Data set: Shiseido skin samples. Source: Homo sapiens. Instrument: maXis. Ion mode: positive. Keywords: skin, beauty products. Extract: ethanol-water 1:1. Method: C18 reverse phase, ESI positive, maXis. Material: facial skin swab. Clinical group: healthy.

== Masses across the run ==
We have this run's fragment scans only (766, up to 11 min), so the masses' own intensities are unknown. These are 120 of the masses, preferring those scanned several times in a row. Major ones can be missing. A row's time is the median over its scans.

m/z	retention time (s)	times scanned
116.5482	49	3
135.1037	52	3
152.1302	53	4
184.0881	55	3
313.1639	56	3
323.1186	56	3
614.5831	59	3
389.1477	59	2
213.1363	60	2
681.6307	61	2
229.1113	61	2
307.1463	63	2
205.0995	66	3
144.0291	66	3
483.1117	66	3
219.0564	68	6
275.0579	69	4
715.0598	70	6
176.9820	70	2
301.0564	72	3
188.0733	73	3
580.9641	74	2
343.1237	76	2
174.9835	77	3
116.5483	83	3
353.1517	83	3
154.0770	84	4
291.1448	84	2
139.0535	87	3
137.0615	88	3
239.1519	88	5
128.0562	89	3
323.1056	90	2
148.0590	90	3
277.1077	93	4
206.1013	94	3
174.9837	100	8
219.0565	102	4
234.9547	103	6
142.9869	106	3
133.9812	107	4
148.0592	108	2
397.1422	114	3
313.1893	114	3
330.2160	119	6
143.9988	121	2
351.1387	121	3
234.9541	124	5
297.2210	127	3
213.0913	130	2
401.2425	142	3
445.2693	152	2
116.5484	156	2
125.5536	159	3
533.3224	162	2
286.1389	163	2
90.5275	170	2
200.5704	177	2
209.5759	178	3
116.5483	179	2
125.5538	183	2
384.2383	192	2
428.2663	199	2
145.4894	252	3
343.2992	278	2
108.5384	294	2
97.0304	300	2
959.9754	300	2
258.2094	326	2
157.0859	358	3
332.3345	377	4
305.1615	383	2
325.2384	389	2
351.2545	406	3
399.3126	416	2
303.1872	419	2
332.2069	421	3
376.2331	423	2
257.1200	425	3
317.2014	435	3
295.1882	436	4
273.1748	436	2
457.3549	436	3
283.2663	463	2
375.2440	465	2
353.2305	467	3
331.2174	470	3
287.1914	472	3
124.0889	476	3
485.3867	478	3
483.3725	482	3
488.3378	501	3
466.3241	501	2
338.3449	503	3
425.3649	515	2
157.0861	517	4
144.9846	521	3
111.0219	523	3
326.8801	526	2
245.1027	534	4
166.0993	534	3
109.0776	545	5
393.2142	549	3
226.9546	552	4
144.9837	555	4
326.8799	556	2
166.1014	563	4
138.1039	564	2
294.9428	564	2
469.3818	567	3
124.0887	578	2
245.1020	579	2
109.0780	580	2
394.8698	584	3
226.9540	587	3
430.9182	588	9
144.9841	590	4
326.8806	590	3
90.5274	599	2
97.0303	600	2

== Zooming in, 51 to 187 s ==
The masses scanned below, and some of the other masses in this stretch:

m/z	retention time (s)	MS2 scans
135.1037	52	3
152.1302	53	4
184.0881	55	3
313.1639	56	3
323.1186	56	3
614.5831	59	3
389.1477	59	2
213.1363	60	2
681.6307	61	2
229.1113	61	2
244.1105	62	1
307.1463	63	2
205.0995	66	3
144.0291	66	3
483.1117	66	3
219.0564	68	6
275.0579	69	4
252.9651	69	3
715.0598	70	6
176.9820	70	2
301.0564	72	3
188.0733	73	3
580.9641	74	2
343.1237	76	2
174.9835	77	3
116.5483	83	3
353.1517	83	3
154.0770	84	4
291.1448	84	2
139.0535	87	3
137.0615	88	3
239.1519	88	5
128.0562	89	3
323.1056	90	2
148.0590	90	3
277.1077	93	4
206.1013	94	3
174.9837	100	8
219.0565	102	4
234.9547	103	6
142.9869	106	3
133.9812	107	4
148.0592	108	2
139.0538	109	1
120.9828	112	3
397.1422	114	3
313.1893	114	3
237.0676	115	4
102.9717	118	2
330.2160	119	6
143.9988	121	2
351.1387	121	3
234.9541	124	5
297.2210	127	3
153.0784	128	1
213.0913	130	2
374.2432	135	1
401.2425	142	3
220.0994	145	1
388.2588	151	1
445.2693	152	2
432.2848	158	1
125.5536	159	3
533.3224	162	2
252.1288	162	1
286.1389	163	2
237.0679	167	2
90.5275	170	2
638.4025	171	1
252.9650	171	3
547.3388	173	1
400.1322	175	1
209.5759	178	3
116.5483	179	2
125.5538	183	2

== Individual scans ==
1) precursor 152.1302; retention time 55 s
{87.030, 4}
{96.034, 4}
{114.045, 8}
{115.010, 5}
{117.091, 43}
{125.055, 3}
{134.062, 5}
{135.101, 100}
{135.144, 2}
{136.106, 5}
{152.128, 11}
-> C6H18NO3+; most likely C6H14O3 as [M+NH4]+. No structure assigned. A better scan would help confirm this.
Fragment ions:
  152.128 precursor
  135.101 C6H15O3+ (NH3 lost)
  117.091 C6H13O2+ (H2O + NH3 lost)
Possible structures for C6H14O3 [M+NH4]+ (probability):
  2-(2-Ethoxyethoxy)ethanol, CCOCCOCCO 25%
  1,1'-oxydi-2-propanol, CC(O)COCC(C)O 5%
  3-(3-hydroxypropoxy)propan-1-ol, OCCCOCCCO 4%
  not listed 66%

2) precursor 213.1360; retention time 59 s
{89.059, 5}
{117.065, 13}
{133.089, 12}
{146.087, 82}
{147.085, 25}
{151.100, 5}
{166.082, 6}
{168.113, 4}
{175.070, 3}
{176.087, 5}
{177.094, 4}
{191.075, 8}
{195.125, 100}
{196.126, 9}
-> Neutral losses: H2O to 195.125.

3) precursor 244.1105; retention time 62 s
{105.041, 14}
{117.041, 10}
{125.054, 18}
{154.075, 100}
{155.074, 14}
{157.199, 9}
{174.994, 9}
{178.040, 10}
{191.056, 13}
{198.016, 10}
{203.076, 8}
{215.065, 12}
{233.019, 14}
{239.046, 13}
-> Formula candidates: C11H19NO3P+, score 0.20.

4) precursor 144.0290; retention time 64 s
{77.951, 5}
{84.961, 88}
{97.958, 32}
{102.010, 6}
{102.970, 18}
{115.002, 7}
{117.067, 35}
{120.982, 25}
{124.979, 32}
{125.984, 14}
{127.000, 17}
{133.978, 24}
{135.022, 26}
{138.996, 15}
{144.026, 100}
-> Reads as inorganic or metal-containing ion. A better scan would help confirm this.

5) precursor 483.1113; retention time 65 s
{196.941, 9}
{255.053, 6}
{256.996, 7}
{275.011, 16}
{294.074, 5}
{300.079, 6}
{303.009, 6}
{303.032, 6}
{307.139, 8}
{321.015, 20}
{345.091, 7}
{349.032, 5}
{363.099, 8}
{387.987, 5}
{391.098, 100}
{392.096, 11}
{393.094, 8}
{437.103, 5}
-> Formula candidates: C20H23N2O10S+, score 0.09.

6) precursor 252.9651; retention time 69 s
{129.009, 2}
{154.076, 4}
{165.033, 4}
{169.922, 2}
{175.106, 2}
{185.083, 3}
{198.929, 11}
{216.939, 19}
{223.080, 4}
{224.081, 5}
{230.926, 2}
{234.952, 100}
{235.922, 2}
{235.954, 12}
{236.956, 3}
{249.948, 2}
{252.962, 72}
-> Reads as inorganic or metal-containing ion.

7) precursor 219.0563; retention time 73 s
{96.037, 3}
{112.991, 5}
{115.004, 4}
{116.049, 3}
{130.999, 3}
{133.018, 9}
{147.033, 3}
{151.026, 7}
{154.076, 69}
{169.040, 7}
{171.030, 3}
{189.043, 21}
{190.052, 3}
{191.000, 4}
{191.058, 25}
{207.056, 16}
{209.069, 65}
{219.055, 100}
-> Probably not a sample metabolite as such: calcium adduct ion, CaC7H15O5+. A better scan would help confirm this.

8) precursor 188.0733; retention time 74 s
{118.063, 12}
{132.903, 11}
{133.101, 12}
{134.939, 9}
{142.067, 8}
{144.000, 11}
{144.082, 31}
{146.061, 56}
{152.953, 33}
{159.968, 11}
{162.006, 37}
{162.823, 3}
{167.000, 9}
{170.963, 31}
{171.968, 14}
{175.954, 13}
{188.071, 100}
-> Neutral losses: CO2 to 144.082, CH2O2 to 142.067.

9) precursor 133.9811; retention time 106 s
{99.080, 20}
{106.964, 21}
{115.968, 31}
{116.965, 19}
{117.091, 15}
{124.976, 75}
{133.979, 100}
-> Reads as inorganic or metal-containing ion.

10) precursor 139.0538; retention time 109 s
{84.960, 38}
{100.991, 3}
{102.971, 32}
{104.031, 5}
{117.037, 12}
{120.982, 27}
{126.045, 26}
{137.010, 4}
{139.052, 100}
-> Reads as inorganic or metal-containing ion.

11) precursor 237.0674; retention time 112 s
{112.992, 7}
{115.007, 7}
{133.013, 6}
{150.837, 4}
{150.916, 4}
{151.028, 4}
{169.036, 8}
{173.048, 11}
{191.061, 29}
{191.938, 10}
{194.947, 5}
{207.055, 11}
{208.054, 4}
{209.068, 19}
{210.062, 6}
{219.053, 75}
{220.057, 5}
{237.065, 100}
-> Best ion formula, uncertain: C14H9N2O2+. A better scan would help confirm this.
Fragment ions:
  237.065 precursor
  207.055 C13H7N2O+ (CH2O lost)
  191.061 C13H7N2+ (CH2O2 lost)

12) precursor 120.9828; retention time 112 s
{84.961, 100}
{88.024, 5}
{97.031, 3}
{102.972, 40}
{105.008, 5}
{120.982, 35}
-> Reads as inorganic or metal-containing ion. A better scan would help confirm this.

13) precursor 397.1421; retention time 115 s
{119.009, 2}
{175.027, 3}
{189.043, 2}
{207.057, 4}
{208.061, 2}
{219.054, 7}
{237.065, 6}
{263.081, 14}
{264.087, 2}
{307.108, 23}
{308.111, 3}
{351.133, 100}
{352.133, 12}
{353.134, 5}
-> Formula candidates: C21H21N2O6+, score 0.53. Top candidate: [M+H]+ of C21H20N2O6. Under C21H21N2O6+: peaks explained: 351.133 C20H19N2O4+, 307.108 C18H15N2O3+, 263.081 C16H11N2O2+, 237.065 C14H9N2O2+.

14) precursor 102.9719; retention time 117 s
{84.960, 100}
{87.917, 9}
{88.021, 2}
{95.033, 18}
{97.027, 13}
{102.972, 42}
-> Reads as inorganic or metal-containing ion. A better scan would help confirm this.

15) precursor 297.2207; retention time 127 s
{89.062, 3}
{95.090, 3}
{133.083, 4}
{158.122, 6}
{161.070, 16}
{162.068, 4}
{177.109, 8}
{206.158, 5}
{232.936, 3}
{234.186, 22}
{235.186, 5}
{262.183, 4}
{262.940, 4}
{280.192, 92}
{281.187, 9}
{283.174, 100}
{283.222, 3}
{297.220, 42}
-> Best ion formula, uncertain: C16H29N2O3+. A better scan would help confirm this.
Fragment ions:
  297.220 precursor
  281.187 C15H25N2O3+ (CH4 lost)
  280.192 C16H26NO3+ (NH3 lost)
  262.183 C16H24NO2+ (H2O + NH3 lost)
  234.186 C15H24NO+ (CH5NO2 lost)
  161.070 C9H9N2O+

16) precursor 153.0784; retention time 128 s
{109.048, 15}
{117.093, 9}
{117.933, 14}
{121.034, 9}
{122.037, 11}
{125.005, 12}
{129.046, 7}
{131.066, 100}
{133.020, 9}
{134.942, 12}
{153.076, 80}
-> Neutral losses: CH5N to 122.037.

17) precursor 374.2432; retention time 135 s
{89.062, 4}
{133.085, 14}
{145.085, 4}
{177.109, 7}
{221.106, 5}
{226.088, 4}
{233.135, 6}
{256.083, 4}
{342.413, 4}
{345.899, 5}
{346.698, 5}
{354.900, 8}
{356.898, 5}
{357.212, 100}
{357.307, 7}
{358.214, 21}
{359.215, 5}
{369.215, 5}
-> C15H36NO9+; most likely C15H32O9 as [M+NH4]+. No structure assigned. A better scan would help confirm this.
Fragment ions:
  357.212 C15H33O9+ (NH3 lost)
  145.085 C7H13O3+
  133.085 C6H13O3+
Possible structures for C15H32O9 [M+NH4]+ (probability):
  OCCOCCOCCOCCOCC(O)COCCOCCO (in silico) 5%
  1,3-bis[2-[2-(2-hydroxyethoxy)ethoxy]ethoxy]propan-2-ol, OCCOCCOCCOCC(O)COCCOCCOCCO 4%
  OCCOCCOCCOCCOCCOCC(O)COCCO (in silico) 3%
  not listed 88%

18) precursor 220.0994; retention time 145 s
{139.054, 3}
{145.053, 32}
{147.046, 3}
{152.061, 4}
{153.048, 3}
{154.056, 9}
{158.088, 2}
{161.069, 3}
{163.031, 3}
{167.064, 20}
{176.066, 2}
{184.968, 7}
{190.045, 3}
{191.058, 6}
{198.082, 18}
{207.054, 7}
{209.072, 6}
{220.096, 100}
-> Best ion formula, uncertain: C12H14NO3+. A better scan would help confirm this.

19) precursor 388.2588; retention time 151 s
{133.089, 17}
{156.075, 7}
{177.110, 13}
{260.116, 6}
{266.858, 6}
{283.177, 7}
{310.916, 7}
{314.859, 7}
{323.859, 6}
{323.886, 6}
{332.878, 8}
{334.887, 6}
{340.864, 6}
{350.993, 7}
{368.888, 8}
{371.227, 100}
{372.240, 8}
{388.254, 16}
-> Likely Octaethylene glycol, OCCOCCOCCOCCOCCOCCOCCOCCO (C16H34O9, [M+NH4]+). A better scan would help confirm this.
Fragment ions:
  388.254 precursor
  371.227 C16H35O9+ (NH3 lost)
  283.177 C12H27O7+ (*OCCOCCOCCOCCOCCOCCO)
  177.110 C8H17O4+ (*CCOCCOCCOCCO)
Possible structures for C16H34O9 [M+NH4]+ (probability):
  Octaethylene glycol, OCCOCCOCCOCCOCCOCCOCCOCCO 70%
  not listed 30%

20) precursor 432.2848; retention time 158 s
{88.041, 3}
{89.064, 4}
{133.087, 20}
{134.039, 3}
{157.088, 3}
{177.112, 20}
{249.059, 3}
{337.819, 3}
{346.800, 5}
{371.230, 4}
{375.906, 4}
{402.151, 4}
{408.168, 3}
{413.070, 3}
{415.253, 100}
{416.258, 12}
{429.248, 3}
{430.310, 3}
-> Best ion formula, uncertain: C18H42NO10+. This ion alone may not settle the call.
Fragment ions:
  415.253 C18H39O10+ (NH3 lost)
  177.112 C8H17O4+
  133.087 C6H13O3+

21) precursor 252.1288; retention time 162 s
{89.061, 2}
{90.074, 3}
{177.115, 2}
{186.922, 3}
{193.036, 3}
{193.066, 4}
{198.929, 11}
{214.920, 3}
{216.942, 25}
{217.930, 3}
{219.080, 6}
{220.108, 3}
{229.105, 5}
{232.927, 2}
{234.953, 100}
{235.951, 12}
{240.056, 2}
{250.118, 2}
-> Reads as inorganic or metal-containing ion.

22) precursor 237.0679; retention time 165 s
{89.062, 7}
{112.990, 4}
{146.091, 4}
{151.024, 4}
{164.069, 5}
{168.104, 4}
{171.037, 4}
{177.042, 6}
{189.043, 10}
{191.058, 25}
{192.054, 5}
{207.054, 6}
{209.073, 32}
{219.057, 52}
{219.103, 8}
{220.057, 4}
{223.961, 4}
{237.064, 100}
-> The ion is C14H9N2O2+. A better scan would help confirm this.
Fragment ions:
  237.064 precursor
  209.073 C13H9N2O+ (CO lost)
  207.054 C13H7N2O+ (CH2O lost)

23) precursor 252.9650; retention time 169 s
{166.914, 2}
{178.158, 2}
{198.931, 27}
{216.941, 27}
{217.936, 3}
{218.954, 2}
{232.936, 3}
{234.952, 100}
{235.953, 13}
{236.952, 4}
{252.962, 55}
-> Reads as inorganic or metal-containing ion.

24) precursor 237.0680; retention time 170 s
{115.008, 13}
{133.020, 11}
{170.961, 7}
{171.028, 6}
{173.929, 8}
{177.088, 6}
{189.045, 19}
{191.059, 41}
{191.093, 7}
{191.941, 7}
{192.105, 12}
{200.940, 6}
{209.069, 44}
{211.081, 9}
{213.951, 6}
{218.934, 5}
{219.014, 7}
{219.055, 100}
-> The ion is C14H9N2O2+. A better scan would help confirm this.
Fragment ions:
  209.069 C13H9N2O+ (CO lost)
  191.059 C13H7N2+ (CH2O2 lost)

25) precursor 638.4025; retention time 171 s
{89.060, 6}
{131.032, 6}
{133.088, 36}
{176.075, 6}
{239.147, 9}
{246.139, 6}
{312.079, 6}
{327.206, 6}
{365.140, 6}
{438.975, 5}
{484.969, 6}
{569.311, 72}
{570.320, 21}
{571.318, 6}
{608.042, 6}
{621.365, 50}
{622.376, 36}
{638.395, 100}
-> Best ion formula, uncertain: C27H60NO15+. A better scan would help confirm this.
Fragment ions:
  638.395 precursor
  621.365 C27H57O15+ (NH3 lost)
  239.147 C10H23O6+
  133.088 C6H13O3+
  131.032 C5H7O4+
  89.060 C4H9O2+

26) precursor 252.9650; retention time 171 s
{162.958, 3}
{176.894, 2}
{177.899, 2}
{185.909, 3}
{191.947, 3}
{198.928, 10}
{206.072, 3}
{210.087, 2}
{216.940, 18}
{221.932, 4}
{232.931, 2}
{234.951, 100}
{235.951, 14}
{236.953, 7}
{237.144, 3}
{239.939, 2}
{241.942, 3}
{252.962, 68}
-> Reads as inorganic or metal-containing ion.

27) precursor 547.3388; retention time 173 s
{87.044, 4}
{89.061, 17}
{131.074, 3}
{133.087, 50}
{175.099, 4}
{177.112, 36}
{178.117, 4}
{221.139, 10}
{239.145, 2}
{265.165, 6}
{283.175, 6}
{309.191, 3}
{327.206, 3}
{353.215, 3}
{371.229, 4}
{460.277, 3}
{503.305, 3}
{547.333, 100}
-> Tentatively dodecaethylene glycol, OCCOCCOCCOCCOCCOCCOCCOCCOCCOCCOCCOCCO (C24H50O13, [M+H]+). Likely class: Organooxygen compounds.
Fragment ions:
  547.333 precursor
  503.305 C22H47O12+ (C2H4O lost)
  371.229 C16H35O9+ (C8H16O4 lost)
  353.215 C16H33O8+ (C8H18O5 lost)
  309.191 C14H29O7+
  283.175 C12H27O7+
  265.165 C12H25O6+
  239.145 C17H19O+
  221.139 C10H21O5+
  177.112 C8H17O4+
  133.087 C6H13O3+
  89.061 C4H9O2+
  87.044 C4H7O2+
Possible structures for C24H50O13 [M+H]+ (probability):
  dodecaethylene glycol, OCCOCCOCCOCCOCCOCCOCCOCCOCCOCCOCCOCCO 70%
  not listed 30%

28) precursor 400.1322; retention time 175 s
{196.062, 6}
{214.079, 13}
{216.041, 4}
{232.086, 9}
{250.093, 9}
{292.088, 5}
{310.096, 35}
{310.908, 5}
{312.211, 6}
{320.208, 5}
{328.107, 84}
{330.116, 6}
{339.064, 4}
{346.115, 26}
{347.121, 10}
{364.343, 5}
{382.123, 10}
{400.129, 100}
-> Neutral losses: H2O to 382.123. Formula candidates: C20H22N3O4S+, score 0.75. Top candidate: [M+H]+ of C20H21N3O4S. Under C20H22N3O4S+: assigned product ions: 382.123 C20H20N3O3S+, 330.116 C18H20NO3S+, 328.107 C20H14N3O2+, 310.096 C20H12N3O+, 232.086 C15H10N3+, 216.041 C10H6N3O3+.

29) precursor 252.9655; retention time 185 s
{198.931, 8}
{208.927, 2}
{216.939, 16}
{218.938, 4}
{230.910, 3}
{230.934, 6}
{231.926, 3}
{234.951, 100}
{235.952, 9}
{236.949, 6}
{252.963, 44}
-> Reads as inorganic or metal-containing ion.

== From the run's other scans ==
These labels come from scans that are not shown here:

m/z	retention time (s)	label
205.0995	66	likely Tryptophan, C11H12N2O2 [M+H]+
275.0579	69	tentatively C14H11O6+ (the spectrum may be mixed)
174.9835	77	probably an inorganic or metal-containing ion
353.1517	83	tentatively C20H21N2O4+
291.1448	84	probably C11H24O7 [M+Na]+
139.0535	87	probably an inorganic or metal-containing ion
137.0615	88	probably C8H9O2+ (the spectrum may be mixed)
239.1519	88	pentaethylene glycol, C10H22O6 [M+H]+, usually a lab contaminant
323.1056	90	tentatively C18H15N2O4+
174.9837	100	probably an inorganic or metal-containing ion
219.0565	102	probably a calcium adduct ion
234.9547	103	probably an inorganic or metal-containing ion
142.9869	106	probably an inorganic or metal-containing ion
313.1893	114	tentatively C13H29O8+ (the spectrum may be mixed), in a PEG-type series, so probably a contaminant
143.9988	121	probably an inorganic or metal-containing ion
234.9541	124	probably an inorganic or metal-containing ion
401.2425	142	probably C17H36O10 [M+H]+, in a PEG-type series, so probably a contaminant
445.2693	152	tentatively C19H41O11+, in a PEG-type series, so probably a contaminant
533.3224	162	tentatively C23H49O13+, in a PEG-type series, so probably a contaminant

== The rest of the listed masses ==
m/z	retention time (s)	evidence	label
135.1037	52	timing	probably [M+H]+ of the molecule that gives 152.1302 (C6H14O3)
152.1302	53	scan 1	probably C6H14O3 [M+NH4]+
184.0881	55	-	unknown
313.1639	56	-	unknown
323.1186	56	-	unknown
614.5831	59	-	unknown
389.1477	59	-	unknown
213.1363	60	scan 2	unknown
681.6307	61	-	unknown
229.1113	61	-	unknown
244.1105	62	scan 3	unknown
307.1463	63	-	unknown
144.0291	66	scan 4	probably an inorganic or metal-containing ion
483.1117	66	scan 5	unknown
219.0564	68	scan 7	probably a calcium adduct ion
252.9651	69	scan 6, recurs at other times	probably an inorganic or metal-containing ion (perhaps background, or a peak's tail)
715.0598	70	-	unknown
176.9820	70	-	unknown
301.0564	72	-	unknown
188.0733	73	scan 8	unknown
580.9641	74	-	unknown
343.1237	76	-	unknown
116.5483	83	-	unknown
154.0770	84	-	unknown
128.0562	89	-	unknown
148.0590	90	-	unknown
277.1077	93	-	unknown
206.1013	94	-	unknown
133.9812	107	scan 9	probably an inorganic or metal-containing ion
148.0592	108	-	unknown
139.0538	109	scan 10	probably an inorganic or metal-containing ion
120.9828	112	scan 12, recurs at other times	probably an inorganic or metal-containing ion (perhaps background, or a peak's tail)
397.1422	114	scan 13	unknown
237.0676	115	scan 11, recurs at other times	tentatively C14H9N2O2+ (perhaps background, or a peak's tail)
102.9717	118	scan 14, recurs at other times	probably an inorganic or metal-containing ion (perhaps background, or a peak's tail)
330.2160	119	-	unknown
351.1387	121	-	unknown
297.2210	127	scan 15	tentatively C16H29N2O3+
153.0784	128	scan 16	unknown
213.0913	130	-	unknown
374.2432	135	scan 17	probably C15H32O9 [M+NH4]+
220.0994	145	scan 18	tentatively C12H14NO3+, in a PEG-type series, so probably a contaminant
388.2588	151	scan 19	likely Octaethylene glycol, C16H34O9 [M+NH4]+, usually a lab contaminant
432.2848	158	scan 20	tentatively C18H42NO10+
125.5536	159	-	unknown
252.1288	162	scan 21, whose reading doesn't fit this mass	unknown
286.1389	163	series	likely an ethoxylated polymer, one of a series with steps of C2H4O
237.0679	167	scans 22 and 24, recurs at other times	probably C14H9N2O2+ (perhaps background, or a peak's tail)
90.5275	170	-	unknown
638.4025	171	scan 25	tentatively C27H60NO15+
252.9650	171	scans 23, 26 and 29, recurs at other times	probably an inorganic or metal-containing ion (perhaps background, or a peak's tail)
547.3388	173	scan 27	tentatively dodecaethylene glycol, C24H50O13 [M+H]+, usually a lab contaminant
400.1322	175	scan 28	unknown
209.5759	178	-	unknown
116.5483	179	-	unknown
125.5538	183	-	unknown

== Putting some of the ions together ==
- At 53 s, 2 masses probably come from one molecule, C6H14O3: 152.1302 [M+NH4]+ and 135.1037 [M+H]+.